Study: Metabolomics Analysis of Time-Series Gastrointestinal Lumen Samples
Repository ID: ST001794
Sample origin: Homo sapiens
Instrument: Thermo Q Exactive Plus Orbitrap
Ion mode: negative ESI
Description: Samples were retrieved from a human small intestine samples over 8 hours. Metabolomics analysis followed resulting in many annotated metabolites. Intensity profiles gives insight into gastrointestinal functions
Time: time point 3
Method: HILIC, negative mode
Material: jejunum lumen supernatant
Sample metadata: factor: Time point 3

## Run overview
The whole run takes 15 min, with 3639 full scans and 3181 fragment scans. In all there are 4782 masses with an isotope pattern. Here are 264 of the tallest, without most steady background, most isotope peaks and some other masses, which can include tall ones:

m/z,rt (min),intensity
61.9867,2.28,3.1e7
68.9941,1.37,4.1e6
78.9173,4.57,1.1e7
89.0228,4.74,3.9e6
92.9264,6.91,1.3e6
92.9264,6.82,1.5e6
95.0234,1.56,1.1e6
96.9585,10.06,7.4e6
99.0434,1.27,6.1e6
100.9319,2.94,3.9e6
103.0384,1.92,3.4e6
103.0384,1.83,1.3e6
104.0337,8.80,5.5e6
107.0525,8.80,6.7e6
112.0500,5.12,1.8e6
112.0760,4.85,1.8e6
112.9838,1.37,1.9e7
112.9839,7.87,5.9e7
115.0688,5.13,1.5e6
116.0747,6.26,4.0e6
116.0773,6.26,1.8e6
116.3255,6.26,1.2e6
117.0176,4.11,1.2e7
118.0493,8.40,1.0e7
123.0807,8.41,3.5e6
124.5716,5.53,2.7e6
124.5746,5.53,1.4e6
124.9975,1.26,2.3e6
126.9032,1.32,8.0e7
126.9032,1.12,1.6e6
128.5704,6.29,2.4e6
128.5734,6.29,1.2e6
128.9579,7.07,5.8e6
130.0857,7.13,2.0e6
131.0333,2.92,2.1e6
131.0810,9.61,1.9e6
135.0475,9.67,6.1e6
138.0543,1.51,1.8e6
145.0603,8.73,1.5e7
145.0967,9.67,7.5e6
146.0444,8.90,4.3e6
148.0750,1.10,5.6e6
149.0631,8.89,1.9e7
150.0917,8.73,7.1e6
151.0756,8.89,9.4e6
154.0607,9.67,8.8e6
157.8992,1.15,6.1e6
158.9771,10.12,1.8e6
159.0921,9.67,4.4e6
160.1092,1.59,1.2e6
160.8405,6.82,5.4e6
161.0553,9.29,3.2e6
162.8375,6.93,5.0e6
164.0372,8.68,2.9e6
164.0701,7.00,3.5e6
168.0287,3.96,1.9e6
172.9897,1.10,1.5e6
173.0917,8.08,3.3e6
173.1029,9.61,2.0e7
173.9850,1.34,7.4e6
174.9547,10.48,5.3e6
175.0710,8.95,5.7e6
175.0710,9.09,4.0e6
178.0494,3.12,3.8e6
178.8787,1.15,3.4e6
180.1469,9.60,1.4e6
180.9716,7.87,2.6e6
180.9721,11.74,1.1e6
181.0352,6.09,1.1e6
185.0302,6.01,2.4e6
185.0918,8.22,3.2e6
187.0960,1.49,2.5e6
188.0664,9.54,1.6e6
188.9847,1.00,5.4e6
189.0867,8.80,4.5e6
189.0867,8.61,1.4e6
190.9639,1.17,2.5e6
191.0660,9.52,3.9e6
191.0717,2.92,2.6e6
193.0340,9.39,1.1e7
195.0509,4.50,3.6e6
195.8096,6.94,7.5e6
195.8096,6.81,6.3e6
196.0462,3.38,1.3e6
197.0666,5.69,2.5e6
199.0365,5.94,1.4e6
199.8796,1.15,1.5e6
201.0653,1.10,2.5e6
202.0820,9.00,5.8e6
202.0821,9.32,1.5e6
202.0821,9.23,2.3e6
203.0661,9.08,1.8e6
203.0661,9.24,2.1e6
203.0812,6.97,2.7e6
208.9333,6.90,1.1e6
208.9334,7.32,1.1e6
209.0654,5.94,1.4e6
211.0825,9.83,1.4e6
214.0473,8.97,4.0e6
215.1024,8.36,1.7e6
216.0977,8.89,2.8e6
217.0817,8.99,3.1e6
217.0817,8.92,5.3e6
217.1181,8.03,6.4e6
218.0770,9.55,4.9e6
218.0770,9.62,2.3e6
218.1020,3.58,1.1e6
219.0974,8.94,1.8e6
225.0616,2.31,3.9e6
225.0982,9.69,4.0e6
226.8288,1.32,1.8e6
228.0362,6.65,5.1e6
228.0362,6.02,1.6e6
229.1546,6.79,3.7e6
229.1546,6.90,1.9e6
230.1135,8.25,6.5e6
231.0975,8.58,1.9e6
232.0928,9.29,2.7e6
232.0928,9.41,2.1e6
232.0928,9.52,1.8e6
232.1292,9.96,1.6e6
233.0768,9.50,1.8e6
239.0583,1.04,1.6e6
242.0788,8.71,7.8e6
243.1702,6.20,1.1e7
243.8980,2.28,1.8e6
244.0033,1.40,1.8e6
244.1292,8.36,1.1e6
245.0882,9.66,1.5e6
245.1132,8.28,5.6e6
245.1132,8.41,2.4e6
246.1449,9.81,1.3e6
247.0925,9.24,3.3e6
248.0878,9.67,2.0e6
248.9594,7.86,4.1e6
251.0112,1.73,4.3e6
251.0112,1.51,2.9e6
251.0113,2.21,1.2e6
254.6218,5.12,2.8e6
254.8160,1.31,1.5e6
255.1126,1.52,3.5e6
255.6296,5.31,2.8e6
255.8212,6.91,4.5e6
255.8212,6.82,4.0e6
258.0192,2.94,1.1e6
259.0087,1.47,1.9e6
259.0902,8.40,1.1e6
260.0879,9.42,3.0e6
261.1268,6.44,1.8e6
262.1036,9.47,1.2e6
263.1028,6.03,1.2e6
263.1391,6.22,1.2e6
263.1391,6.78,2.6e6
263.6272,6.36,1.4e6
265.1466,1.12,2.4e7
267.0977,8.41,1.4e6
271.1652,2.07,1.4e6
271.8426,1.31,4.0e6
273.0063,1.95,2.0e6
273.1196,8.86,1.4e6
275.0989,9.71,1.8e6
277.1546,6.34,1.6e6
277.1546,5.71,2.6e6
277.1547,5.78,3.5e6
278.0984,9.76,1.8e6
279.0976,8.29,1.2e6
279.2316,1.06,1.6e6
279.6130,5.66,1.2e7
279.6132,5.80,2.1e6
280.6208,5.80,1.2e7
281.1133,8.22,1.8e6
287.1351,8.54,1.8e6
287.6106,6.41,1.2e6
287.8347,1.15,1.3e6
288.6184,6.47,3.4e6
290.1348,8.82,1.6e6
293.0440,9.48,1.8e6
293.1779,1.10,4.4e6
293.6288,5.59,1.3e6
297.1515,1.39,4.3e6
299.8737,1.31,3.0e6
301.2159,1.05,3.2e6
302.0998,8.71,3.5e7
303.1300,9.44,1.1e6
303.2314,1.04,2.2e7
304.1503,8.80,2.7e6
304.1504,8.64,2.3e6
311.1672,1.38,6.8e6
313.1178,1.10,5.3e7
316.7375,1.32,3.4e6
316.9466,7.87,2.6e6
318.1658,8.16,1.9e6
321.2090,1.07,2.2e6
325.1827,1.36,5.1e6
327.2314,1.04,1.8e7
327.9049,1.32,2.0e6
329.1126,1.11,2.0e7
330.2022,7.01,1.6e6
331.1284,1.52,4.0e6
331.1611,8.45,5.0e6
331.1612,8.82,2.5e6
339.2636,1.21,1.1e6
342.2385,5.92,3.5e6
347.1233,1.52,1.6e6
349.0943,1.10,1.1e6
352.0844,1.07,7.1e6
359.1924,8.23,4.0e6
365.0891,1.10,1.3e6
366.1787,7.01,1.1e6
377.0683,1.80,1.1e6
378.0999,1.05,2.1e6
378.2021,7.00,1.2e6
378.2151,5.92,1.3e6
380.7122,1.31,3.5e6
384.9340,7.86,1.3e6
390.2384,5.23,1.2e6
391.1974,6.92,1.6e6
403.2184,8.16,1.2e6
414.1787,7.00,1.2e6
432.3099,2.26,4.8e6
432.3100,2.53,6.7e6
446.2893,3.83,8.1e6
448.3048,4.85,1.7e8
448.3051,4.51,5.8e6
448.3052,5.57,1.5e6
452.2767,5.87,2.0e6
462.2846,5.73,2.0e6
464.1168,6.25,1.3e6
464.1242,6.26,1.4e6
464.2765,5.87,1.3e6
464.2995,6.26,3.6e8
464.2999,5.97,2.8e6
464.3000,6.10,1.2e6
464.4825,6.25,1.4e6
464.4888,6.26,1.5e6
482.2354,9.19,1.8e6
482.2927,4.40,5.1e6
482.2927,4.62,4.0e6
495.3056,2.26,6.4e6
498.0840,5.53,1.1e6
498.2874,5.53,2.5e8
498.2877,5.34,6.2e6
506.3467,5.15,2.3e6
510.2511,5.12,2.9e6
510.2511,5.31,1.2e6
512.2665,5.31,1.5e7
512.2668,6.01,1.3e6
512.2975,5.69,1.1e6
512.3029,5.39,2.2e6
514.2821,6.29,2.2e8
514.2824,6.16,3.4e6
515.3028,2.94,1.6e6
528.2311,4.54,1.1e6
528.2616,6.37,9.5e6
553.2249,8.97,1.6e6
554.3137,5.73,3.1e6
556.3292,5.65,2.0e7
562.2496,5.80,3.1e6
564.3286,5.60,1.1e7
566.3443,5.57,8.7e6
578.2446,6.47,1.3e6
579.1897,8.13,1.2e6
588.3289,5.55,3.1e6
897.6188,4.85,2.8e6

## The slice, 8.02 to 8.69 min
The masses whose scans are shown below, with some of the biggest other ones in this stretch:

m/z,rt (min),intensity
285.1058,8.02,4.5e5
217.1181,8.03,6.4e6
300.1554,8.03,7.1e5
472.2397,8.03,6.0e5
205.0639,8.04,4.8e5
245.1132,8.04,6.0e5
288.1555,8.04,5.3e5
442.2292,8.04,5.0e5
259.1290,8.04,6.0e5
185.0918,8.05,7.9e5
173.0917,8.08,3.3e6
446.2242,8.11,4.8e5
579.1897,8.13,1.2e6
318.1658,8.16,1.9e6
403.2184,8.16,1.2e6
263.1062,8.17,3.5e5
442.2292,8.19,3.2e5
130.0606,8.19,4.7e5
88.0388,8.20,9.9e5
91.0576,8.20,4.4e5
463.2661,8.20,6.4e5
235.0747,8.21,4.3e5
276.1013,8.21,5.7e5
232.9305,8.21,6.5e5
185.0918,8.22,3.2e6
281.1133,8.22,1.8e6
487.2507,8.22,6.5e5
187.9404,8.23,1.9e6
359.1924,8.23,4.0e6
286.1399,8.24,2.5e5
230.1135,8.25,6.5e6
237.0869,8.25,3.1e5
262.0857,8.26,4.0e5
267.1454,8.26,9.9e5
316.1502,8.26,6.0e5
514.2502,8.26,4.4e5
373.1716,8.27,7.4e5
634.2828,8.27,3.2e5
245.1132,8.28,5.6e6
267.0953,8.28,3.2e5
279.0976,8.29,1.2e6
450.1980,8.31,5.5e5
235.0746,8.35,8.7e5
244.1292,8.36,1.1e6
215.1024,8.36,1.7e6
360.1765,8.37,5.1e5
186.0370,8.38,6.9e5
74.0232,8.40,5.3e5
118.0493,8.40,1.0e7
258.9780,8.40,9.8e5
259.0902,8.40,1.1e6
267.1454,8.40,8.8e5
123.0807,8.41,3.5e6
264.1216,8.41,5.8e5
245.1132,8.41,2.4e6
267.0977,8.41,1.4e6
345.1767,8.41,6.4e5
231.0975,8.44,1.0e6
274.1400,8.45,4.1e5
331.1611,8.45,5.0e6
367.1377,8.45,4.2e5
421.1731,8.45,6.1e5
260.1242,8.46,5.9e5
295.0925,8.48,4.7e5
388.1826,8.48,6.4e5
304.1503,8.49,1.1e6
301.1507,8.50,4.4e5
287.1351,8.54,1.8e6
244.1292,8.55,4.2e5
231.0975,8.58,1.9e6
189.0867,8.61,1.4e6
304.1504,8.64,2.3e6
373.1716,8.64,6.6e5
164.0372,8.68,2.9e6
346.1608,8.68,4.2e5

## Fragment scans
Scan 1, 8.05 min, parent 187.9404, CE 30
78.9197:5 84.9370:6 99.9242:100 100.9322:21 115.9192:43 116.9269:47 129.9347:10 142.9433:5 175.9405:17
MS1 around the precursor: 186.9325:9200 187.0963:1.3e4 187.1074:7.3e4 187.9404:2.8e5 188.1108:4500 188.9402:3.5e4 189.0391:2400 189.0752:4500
Likely inorganic or metal-containing ion.

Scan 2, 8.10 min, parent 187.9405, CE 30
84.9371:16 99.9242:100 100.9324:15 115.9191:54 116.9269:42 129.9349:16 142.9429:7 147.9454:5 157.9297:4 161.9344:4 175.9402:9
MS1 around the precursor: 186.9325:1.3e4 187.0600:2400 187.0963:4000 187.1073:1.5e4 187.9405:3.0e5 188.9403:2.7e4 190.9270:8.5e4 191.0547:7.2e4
Likely inorganic or metal-containing ion.

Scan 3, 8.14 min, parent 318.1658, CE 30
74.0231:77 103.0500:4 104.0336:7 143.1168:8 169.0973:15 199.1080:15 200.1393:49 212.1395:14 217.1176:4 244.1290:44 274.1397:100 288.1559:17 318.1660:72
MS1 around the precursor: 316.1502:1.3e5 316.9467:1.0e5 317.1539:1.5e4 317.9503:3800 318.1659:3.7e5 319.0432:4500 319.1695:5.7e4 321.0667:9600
Ion formula C13H24N3O6-; adduct and structure open. Class: Polypeptides.
Fragment ions: m/z 74.0231 C2H4NO2-; m/z 103.0500 C3H7N2O2-; m/z 104.0336 C3H6NO3-; m/z 143.1168 C7H15N2O-; m/z 169.0973 C8H13N2O2-; m/z 199.1080 C9H15N2O3-; m/z 200.1393 C9H18N3O2-; m/z 217.1176 C9H17N2O4-; m/z 318.1660 C13H24N3O6- (precursor)

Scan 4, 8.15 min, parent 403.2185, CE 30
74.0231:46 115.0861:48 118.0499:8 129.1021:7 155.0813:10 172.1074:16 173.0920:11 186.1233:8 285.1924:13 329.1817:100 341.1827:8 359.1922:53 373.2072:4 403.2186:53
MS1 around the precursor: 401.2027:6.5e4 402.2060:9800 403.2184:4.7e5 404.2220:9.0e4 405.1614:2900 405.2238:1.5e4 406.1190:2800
Ion formula C17H31N4O7-; adduct and structure open. Class: Polypeptides.
Fragment ions: m/z 74.0231 C2H4NO2-; m/z 115.0861 C5H11N2O-; m/z 118.0499 C4H8NO3-; m/z 129.1021 C6H13N2O-; m/z 155.0813 C7H11N2O2-; m/z 172.1074 C7H14N3O2-; m/z 173.0920 C7H13N2O3-; m/z 186.1233 C8H16N3O2-; m/z 359.1922 C15H27N4O6-; m/z 373.2072 C16H29N4O6-; m/z 403.2186 C17H31N4O7- (precursor)

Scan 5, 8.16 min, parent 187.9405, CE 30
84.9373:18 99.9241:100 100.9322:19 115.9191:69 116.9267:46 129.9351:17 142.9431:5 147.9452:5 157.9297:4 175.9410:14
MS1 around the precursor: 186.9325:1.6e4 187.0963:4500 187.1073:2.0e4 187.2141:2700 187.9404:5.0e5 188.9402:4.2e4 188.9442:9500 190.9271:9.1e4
Likely inorganic or metal-containing ion.

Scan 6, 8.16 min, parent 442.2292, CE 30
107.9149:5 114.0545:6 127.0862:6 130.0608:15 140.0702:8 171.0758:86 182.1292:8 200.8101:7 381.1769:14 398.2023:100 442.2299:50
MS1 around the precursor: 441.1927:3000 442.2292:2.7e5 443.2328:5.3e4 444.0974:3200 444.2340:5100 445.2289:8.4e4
Best ion formula, uncertain: C19H32N5O7-.
Fragment ions: m/z 114.0545 C5H8NO2-; m/z 127.0862 C6H11N2O-; m/z 130.0608 C4H8N3O2-; m/z 140.0702 C7H10NO2-; m/z 171.0758 C7H11N2O3-; m/z 381.1769 C17H25N4O6-; m/z 398.2023 C17H28N5O6-; m/z 442.2299 C19H32N5O7- (precursor)

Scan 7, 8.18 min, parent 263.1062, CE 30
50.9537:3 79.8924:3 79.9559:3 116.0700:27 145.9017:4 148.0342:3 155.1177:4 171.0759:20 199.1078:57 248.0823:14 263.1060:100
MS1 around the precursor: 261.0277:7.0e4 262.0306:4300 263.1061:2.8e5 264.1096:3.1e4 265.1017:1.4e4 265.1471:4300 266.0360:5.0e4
Ion C10H19N2O4S-, likely [M-H]- of C10H20N2O4S; structure open. Class: Carboxylic acids and derivatives.
Candidates for C10H20N2O4S [M-H]-, with the chance of each: CC(C)C(N)C(=O)NC(CC[S+](C)[O-])C(=O)O, p=0.19; CC(C)C(NC(=O)C(N)CCS(C)=O)C(=O)O (in silico), p=0.13; something else, p=0.68
Fragment ions: m/z 116.0700 C5H10NO2-; m/z 155.1177 C8H15N2O-; m/z 171.0759 C7H11N2O3-; m/z 199.1078 C9H15N2O3-; m/z 263.1060 C10H19N2O4S- (precursor)

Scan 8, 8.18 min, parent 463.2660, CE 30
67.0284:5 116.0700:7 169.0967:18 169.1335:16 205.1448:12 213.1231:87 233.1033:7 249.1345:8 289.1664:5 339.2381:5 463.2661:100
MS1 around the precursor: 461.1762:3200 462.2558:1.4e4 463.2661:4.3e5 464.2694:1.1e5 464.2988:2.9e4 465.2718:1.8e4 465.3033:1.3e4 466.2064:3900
Ion C22H35N6O5-, likely [M-H]- of C22H36N6O5; structure open. Class: Polypeptides.
Fragment ions: m/z 67.0284 C3H3N2-; m/z 116.0700 C5H10NO2-; m/z 169.0967 C8H13N2O2-; m/z 169.1335 C9H17N2O-; m/z 213.1231 C10H17N2O3-; m/z 289.1664 C20H21N2-; m/z 339.2381 C17H31N4O3-; m/z 463.2661 C22H35N6O5- (precursor)

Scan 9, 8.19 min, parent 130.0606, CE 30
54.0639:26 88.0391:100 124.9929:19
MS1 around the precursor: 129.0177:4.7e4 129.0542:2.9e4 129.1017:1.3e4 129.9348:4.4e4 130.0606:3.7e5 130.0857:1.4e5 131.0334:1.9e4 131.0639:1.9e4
Appears at about the same time as scan 6, whose fragments include this mass, so it may be a piece broken off in the ion source. Going by this scan only: Ion formula C4H8N3O2-; adduct and structure open. May be an in-source fragment.
Fragment ions: m/z 88.0391 C3H6NO2-

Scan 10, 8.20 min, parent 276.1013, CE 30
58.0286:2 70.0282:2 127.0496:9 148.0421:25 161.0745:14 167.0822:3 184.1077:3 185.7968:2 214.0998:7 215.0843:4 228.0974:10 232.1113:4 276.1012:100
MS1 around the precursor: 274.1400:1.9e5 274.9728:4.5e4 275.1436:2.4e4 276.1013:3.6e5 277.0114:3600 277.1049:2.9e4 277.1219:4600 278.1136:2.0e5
Ion C10H18N3O4S-, likely [M-H]- of C10H19N3O4S; structure open. Class: Carboxylic acids and derivatives.
Candidates for C10H19N3O4S [M-H]-, with the chance of each: Gln-Met, CSCCC(NC(=O)C(N)CCC(N)=O)C(=O)O, p=0.49; something else, p=0.51
Fragment ions: m/z 58.0286 C2H4NO-; m/z 70.0282 C3H4NO-; m/z 127.0496 C5H7N2O2-; m/z 148.0421 C5H10NO2S-; m/z 161.0745 C6H13N2OS-; m/z 167.0822 C8H11N2O2-; m/z 184.1077 C8H14N3O2-; m/z 214.0998 C9H16N3OS-; m/z 215.0843 C9H15N2O2S-; m/z 228.0974 C9H14N3O4-; m/z 232.1113 C9H18N3O2S-; m/z 276.1012 C10H18N3O4S- (precursor)

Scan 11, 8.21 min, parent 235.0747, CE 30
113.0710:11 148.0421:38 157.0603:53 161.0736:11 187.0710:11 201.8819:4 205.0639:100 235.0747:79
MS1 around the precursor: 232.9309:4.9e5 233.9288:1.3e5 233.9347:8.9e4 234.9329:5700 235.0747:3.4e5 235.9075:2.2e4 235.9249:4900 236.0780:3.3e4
[M-H]- of C8H16N2O4S; a weak lead is Serylmethionine, CSCCC(NC(=O)C(N)CO)C(=O)O or something close to it. Class: Carboxylic acids and derivatives.
Fragment ions: m/z 113.0710 C5H9N2O-; m/z 148.0421 C5H10NO2S-; m/z 157.0603 C6H9N2O3-; m/z 161.0736 C6H13N2OS-; m/z 187.0710 C7H11N2O4-; m/z 205.0639 C7H13N2O3S-; m/z 235.0747 C8H15N2O4S- (precursor)

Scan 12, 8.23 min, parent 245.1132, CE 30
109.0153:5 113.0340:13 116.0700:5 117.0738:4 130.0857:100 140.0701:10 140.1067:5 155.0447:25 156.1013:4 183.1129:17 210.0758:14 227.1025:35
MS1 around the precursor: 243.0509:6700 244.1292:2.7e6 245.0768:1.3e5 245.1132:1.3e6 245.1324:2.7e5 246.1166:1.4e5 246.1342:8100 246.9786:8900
Ion C10H17N2O5-, likely [M-H]- of C10H18N2O5; structure open. Class: Carboxylic acids and derivatives.
Candidates for C10H18N2O5 [M-H]-, with the chance of each: aspartylleucine, CC(C)CC(NC(=O)C(N)CC(=O)O)C(=O)O, p=0.16; Asp-Ile, CCC(C)C(NC(=O)C(N)CC(=O)O)C(=O)O, p=0.14; something else, p=0.70
Fragment ions: m/z 113.0340 C4H5N2O2-; m/z 116.0700 C5H10NO2-; m/z 130.0857 C6H12NO2-; m/z 140.0701 C7H10NO2-; m/z 140.1067 C8H14NO-; m/z 155.0447 C6H7N2O3-; m/z 156.1013 C8H14NO2-; m/z 183.1129 C9H15N2O2-; m/z 210.0758 C10H12NO4-; m/z 227.1025 C10H15N2O4-

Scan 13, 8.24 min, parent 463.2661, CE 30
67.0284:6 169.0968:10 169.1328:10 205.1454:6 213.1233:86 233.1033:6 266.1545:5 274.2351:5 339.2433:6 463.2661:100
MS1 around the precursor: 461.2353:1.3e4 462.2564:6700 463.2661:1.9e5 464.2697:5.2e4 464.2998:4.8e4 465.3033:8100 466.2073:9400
Ion C22H35N6O5-, likely [M-H]- of C22H36N6O5; structure open. Class: Polypeptides.
Fragment ions: m/z 67.0284 C3H3N2-; m/z 169.0968 C8H13N2O2-; m/z 169.1328 C9H17N2O-; m/z 213.1233 C10H17N2O3-; m/z 463.2661 C22H35N6O5- (precursor)

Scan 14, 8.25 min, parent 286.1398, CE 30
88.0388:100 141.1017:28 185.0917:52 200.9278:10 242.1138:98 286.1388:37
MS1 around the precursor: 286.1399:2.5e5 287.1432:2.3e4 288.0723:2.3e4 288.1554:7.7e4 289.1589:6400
Ion C12H20N3O5-, likely [M-H]- of C12H21N3O5; structure open.
Candidates for C12H21N3O5 [M-H]-, with the chance of each: Thr-Pro-Ala, CC(NC(=O)C1CCCN1C(=O)C(N)C(C)O)C(=O)O, p=0.48; Pro-Thr-Ala, CC(NC(=O)C(NC(=O)C1CCCN1)C(C)O)C(=O)O, p=0.06; CC(NC(=O)C1CCCN1C(=O)C(N)CCO)C(=O)O (in silico), p=0.03; something else, p=0.43
Fragment ions: m/z 88.0388 C3H6NO2-; m/z 141.1017 C7H13N2O-; m/z 185.0917 C8H13N2O3-; m/z 286.1388 C12H20N3O5- (precursor)

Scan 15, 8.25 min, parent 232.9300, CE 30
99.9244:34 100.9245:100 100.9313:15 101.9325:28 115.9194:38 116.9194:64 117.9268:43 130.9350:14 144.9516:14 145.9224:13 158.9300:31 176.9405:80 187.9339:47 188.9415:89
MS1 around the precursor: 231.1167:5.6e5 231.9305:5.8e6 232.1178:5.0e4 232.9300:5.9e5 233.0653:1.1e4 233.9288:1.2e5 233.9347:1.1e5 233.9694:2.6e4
Likely inorganic or metal-containing ion.

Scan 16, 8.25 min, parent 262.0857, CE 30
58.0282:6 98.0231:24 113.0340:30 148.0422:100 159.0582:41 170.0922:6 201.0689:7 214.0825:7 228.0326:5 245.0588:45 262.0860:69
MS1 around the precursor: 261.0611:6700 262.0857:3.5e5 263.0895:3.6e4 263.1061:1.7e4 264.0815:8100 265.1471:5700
Ion formula C9H16N3O4S-; adduct and structure open. Class: Carboxylic acids and derivatives.
Fragment ions: m/z 58.0282 C2H4NO-; m/z 98.0231 C4H4NO2-; m/z 113.0340 C4H5N2O2-; m/z 148.0422 C5H10NO2S-; m/z 159.0582 C6H11N2OS-; m/z 170.0922 C7H12N3O2-; m/z 201.0689 C8H13N2O2S-; m/z 214.0825 C8H12N3O4-; m/z 245.0588 C9H13N2O4S-; m/z 262.0860 C9H16N3O4S- (precursor)

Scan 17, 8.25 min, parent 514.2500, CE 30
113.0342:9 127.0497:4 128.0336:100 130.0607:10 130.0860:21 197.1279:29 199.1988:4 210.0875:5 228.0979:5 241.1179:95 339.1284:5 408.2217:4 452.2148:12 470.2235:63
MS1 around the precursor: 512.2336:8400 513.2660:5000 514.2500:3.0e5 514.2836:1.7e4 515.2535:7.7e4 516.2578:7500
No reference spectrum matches. No confident formula.

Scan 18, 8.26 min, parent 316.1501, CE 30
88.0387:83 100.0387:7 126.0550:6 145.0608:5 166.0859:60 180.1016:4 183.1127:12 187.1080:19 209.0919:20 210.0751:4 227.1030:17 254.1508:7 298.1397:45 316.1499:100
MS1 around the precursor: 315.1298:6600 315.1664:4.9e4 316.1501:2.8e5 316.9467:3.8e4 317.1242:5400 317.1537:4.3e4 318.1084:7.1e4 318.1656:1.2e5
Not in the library, but it fragments like Glu-Val-Phe (CC(C)C(NC(=O)C(N)CCC(=O)O)C(=O)NC(Cc1ccccc1)C(=O)O) offset by -76.0313 = -C6H4. So [M-H]- of C13H23N3O6. Treat the relationship as a lead only.
Fragment ions: m/z 88.0387 C3H6NO2-; m/z 100.0387 C4H6NO2-; m/z 126.0550 C6H8NO2-; m/z 145.0608 C5H9N2O3-; m/z 166.0859 C9H12NO2-; m/z 183.1127 C9H15N2O2-; m/z 187.1080 C8H15N2O3-; m/z 209.0919 C10H13N2O3-; m/z 210.0751 C10H12NO4-; m/z 227.1030 C10H15N2O4-; m/z 298.1397 C13H20N3O5-; m/z 316.1499 C13H22N3O6- (precursor)

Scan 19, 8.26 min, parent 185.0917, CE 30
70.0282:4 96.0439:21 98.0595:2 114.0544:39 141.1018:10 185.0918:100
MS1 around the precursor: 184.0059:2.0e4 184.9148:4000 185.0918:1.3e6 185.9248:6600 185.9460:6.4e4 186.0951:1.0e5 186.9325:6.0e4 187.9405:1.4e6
Ion formula C8H13N2O3-; adduct and structure open. Class: Carboxylic acids and derivatives.
Fragment ions: m/z 70.0282 C3H4NO-; m/z 96.0439 C5H6NO-; m/z 98.0595 C5H8NO-; m/z 114.0544 C5H8NO2-; m/z 141.1018 C7H13N2O-; m/z 185.0918 C8H13N2O3- (precursor)

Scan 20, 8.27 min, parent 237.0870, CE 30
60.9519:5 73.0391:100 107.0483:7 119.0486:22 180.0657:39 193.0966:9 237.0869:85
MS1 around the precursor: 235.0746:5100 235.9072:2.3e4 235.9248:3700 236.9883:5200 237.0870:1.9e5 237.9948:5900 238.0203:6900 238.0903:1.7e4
Neutral formula C11H14N2O4 ([M-H]-); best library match Gly-Tyr, SMILES NCC(O)=NC(Cc1ccc(O)cc1)C(=O)O. Class: Organic acids and derivatives / Carboxylic acids and derivatives.
Fragment ions: m/z 73.0391 C2H5N2O-; m/z 107.0483 C7H7O-; m/z 119.0486 C8H7O-; m/z 180.0657 C9H10NO3-; m/z 193.0966 C10H13N2O2-; m/z 237.0869 C11H13N2O4- (precursor)

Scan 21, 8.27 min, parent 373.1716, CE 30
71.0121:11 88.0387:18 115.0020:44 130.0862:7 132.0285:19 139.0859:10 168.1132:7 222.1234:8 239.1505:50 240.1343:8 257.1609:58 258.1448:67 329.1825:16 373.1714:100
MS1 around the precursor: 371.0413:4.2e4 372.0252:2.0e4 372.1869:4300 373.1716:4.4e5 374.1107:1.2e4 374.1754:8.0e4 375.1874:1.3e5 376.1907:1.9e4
Ion C15H25N4O7-, likely [M-H]- of C15H26N4O7; structure open.
Fragment ions: m/z 71.0121 C3H3O2-; m/z 88.0387 C3H6NO2-; m/z 115.0020 C4H3O4-; m/z 130.0862 C6H12NO2-; m/z 132.0285 C4H6NO4-; m/z 139.0859 C7H11N2O-; m/z 168.1132 C8H14N3O-; m/z 222.1234 C11H16N3O2-; m/z 373.1714 C15H25N4O7- (precursor)

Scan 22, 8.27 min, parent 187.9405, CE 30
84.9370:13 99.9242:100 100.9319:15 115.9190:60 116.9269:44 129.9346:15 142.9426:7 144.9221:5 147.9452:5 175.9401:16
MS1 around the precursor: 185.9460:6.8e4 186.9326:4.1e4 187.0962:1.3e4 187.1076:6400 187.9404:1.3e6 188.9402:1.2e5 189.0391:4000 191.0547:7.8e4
Likely inorganic or metal-containing ion.

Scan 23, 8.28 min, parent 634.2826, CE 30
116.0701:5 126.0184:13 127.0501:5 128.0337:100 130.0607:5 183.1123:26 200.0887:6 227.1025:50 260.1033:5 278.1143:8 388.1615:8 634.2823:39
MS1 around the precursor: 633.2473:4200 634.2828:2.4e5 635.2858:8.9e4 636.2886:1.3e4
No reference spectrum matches. No confident formula.

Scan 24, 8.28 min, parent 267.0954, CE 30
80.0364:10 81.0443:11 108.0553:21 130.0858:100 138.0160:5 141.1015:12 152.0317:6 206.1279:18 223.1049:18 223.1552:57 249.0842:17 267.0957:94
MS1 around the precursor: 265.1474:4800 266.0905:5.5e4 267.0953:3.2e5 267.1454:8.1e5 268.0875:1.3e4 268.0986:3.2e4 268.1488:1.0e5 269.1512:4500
Elutes with scan 12, and the two masses fit one molecule, C10H18N2O5, as [M-H]- there and [M+Na-2H]- here. [M+Na-2H]- of C10H18N2O5; probably Val-Glu, CC(C)C(N)C(=O)NC(CCC(=O)O)C(=O)O or a near isomer. Class: Carboxylic acids and derivatives. Another ion of the same compound would help confirm this. The spectrum may be mixed.
Fragment ions: m/z 80.0364 C4H4N2-•; m/z 81.0443 C4H5N2-; m/z 130.0858 C6H12NO2-; m/z 138.0160 C4H5NNaO3-; m/z 141.1015 C7H13N2O-; m/z 152.0317 C5H7NNaO3-; m/z 223.1049 C9H16N2NaO3-; m/z 249.0842 C10H14N2NaO4-; m/z 267.0957 C10H16N2NaO5- (precursor)

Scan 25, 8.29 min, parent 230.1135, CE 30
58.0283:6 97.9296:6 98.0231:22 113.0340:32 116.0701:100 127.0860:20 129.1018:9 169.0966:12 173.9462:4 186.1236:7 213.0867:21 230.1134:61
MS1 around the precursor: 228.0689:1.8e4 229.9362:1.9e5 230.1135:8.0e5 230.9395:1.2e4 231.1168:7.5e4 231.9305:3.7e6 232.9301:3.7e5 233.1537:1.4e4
Ion formula C9H16N3O4-; adduct and structure open. Class: Carboxylic acids and derivatives.
Fragment ions: m/z 58.0283 C2H4NO-; m/z 98.0231 C4H4NO2-; m/z 113.0340 C4H5N2O2-; m/z 116.0701 C5H10NO2-; m/z 127.0860 C6H11N2O-; m/z 129.1018 C6H13N2O-; m/z 169.0966 C8H13N2O2-; m/z 186.1236 C8H16N3O2-; m/z 213.0867 C9H13N2O4-; m/z 230.1134 C9H16N3O4- (precursor)

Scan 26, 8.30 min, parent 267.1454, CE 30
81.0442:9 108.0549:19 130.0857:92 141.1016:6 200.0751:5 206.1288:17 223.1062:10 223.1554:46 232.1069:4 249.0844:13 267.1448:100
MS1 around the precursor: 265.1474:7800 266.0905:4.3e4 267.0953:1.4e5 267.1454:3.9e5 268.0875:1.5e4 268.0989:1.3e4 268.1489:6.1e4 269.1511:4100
Ion C12H19N4O3-, likely [M-H]- of C12H20N4O3; structure open. Class: Carboxylic acids and derivatives.
Candidates for C12H20N4O3 [M-H]-, with the chance of each: Histidinyl-Leucine, CC(C)CC(NC(=O)C(N)Cc1c[nH]cn1)C(=O)O, p=0.11; Histidinyl-Isoleucine, CCC(C)C(NC(=O)C(N)Cc1c[nH]cn1)C(=O)O, p=0.08; something else, p=0.81
Fragment ions: m/z 81.0442 C4H5N2-; m/z 108.0549 C5H6N3-; m/z 130.0857 C6H12NO2-; m/z 141.1016 C7H13N2O-; m/z 206.1288 C11H16N3O-; m/z 223.1062 C11H15N2O3-; m/z 223.1554 C11H19N4O-; m/z 232.1069 C12H14N3O2-; m/z 267.1448 C12H19N4O3- (precursor)

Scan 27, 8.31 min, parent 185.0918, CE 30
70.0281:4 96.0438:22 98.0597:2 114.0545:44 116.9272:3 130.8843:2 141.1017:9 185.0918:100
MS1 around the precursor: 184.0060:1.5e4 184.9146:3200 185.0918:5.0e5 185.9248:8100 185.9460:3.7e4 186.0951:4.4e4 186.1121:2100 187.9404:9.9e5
Ion formula C8H13N2O3-; adduct and structure open. Class: Carboxylic acids and derivatives.
Fragment ions: m/z 70.0281 C3H4NO-; m/z 96.0438 C5H6NO-; m/z 98.0597 C5H8NO-; m/z 114.0545 C5H8NO2-; m/z 141.1017 C7H13N2O-; m/z 185.0918 C8H13N2O3- (precursor)

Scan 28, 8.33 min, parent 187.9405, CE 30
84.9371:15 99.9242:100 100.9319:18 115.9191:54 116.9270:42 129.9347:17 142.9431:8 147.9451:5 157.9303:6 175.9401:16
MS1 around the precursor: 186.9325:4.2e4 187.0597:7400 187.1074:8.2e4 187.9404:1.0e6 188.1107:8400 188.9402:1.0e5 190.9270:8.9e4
Likely inorganic or metal-containing ion.

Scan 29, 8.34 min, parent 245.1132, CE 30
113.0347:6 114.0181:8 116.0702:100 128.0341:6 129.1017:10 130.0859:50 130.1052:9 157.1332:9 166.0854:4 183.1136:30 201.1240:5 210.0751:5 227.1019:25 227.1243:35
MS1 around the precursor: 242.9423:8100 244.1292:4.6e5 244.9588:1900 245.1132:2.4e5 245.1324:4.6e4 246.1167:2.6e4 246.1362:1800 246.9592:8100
Comes out with scan 24, and together they fit one molecule, C10H18N2O5, as [M+Na-2H]- there and [M-H]- here. So this ion is probably C10H17N2O5-.
Candidates for C10H18N2O5 [M-H]-, with the chance of each: Ile-Asp, CCC(C)C(N)C(=O)NC(CC(=O)O)C(=O)O, p=0.23; Leu-Asp, CC(C)CC(N)C(=O)NC(CC(=O)O)C(=O)O, p=0.18; something else, p=0.59
Fragment ions: m/z 113.0347 C4H5N2O2-; m/z 114.0181 C4H4NO3-; m/z 116.0702 C5H10NO2-; m/z 128.0341 C5H6NO3-; m/z 129.1017 C6H13N2O-; m/z 130.0859 C6H12NO2-; m/z 157.1332 C8H17N2O-; m/z 166.0854 C9H12NO2-; m/z 210.0751 C10H12NO4-; m/z 227.1019 C10H15N2O4-

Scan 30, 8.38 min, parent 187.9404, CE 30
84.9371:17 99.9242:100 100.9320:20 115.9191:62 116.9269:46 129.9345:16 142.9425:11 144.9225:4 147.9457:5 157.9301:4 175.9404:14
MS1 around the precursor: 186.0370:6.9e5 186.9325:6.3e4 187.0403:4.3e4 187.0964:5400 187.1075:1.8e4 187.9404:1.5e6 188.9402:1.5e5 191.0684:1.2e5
Likely inorganic or metal-containing ion.

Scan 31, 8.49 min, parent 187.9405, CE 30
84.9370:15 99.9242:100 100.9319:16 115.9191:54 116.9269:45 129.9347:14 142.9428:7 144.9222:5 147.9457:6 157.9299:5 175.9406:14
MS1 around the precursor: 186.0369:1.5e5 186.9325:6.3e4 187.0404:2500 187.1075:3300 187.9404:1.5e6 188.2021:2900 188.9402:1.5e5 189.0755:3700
Likely inorganic or metal-containing ion.

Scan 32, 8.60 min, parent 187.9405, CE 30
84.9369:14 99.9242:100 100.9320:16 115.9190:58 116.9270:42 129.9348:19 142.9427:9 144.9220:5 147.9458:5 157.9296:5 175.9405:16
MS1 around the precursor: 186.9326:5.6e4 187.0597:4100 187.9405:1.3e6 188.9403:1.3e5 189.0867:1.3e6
Likely inorganic or metal-containing ion.

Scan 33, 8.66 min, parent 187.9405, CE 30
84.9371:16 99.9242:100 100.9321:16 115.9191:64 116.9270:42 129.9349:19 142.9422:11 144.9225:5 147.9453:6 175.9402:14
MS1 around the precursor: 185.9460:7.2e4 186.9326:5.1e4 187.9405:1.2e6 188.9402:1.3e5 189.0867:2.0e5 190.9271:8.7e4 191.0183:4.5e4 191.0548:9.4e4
Likely inorganic or metal-containing ion.

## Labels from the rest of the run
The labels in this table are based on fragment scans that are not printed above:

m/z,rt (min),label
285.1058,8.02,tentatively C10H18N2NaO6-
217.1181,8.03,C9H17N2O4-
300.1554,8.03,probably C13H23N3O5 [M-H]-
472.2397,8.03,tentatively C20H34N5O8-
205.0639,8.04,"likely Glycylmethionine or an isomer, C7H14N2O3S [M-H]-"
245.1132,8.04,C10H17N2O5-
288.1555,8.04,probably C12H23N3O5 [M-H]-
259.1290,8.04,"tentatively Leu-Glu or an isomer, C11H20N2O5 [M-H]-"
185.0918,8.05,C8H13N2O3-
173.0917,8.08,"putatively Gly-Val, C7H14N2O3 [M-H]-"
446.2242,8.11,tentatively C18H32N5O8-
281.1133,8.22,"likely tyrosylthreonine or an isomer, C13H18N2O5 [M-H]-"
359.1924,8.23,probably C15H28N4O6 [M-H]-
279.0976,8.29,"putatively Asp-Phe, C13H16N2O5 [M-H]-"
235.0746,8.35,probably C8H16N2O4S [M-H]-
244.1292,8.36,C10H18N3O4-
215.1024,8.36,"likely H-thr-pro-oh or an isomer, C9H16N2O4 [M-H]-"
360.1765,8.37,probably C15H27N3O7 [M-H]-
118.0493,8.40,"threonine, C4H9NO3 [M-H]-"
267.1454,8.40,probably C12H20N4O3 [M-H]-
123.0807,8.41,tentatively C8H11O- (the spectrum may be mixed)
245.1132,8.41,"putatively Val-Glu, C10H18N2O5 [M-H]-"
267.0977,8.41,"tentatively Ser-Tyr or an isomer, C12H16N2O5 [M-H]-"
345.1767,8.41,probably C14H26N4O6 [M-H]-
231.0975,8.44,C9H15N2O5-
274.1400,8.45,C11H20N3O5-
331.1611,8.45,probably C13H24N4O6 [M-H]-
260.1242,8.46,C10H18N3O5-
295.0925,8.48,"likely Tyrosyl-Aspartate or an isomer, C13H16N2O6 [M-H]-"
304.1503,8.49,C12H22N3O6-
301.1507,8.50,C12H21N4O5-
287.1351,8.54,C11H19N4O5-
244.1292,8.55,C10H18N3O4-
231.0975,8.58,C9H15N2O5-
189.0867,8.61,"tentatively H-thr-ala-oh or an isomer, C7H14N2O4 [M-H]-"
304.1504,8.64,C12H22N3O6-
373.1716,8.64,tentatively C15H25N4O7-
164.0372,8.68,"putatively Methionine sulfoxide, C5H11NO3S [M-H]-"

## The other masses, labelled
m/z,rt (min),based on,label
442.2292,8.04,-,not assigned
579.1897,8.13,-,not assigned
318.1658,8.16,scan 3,C13H24N3O6-
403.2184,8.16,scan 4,C17H31N4O7-
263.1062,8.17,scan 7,probably C10H20N2O4S [M-H]-
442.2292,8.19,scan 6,tentatively C19H32N5O7-
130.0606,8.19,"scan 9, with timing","C4H8N3O2-, probably an in-source fragment of the molecule that gives 442.2292 (tentatively C19H32N5O7-)"
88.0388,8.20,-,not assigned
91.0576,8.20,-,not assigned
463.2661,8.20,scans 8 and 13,probably C22H36N6O5 [M-H]-
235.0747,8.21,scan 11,"tentatively Serylmethionine or an isomer, C8H16N2O4S [M-H]-"
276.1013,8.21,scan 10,probably C10H19N3O4S [M-H]-
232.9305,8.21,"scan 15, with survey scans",probably an isotope peak of 231.9305
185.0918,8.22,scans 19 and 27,C8H13N2O3-
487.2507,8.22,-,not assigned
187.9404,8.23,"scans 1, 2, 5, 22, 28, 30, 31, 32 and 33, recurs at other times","probably an inorganic or metal-containing ion (perhaps background, or a peak's tail)"
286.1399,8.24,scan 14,probably C12H21N3O5 [M-H]-
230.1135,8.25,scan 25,C9H16N3O4-
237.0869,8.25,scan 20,"putatively Gly-Tyr, C11H14N2O4 [M-H]-"
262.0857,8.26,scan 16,C9H16N3O4S-
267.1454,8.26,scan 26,probably C12H20N4O3 [M-H]-
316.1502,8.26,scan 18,probably C13H23N3O6 [M-H]-
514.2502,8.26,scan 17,not assigned
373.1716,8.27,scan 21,probably C15H26N4O7 [M-H]-
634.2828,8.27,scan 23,not assigned
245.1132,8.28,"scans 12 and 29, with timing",probably [M-H]- of the molecule that gives 267.0953 (likely Val-Glu or an isomer)
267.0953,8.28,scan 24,"likely Val-Glu or an isomer, C10H18N2O5 [M+Na-2H]- (the spectrum may be mixed)"
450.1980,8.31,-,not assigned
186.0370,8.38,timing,probably [M-H+HCOONa]- of the molecule that gives 118.0493 (threonine)
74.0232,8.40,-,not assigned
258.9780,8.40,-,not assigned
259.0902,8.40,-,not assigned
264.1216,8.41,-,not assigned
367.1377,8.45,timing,probably [M+Cl]- of the molecule that gives 331.1611 (C13H24N4O6)
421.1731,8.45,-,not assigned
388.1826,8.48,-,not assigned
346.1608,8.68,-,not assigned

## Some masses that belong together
- At 8.28 min, 2 masses probably come from one molecule, likely Val-Glu or an isomer (C10H18N2O5): 267.0953 [M+Na-2H]- and 245.1132 [M-H]-.
- At 8.40 min, 2 masses probably come from one molecule, threonine (C4H9NO3): 118.0493 [M-H]- and 186.0370 [M-H+HCOONa]-.
- At 8.45 min, 2 masses probably come from one molecule, C13H24N4O6: 331.1611 [M-H]- and 367.1377 [M+Cl]-.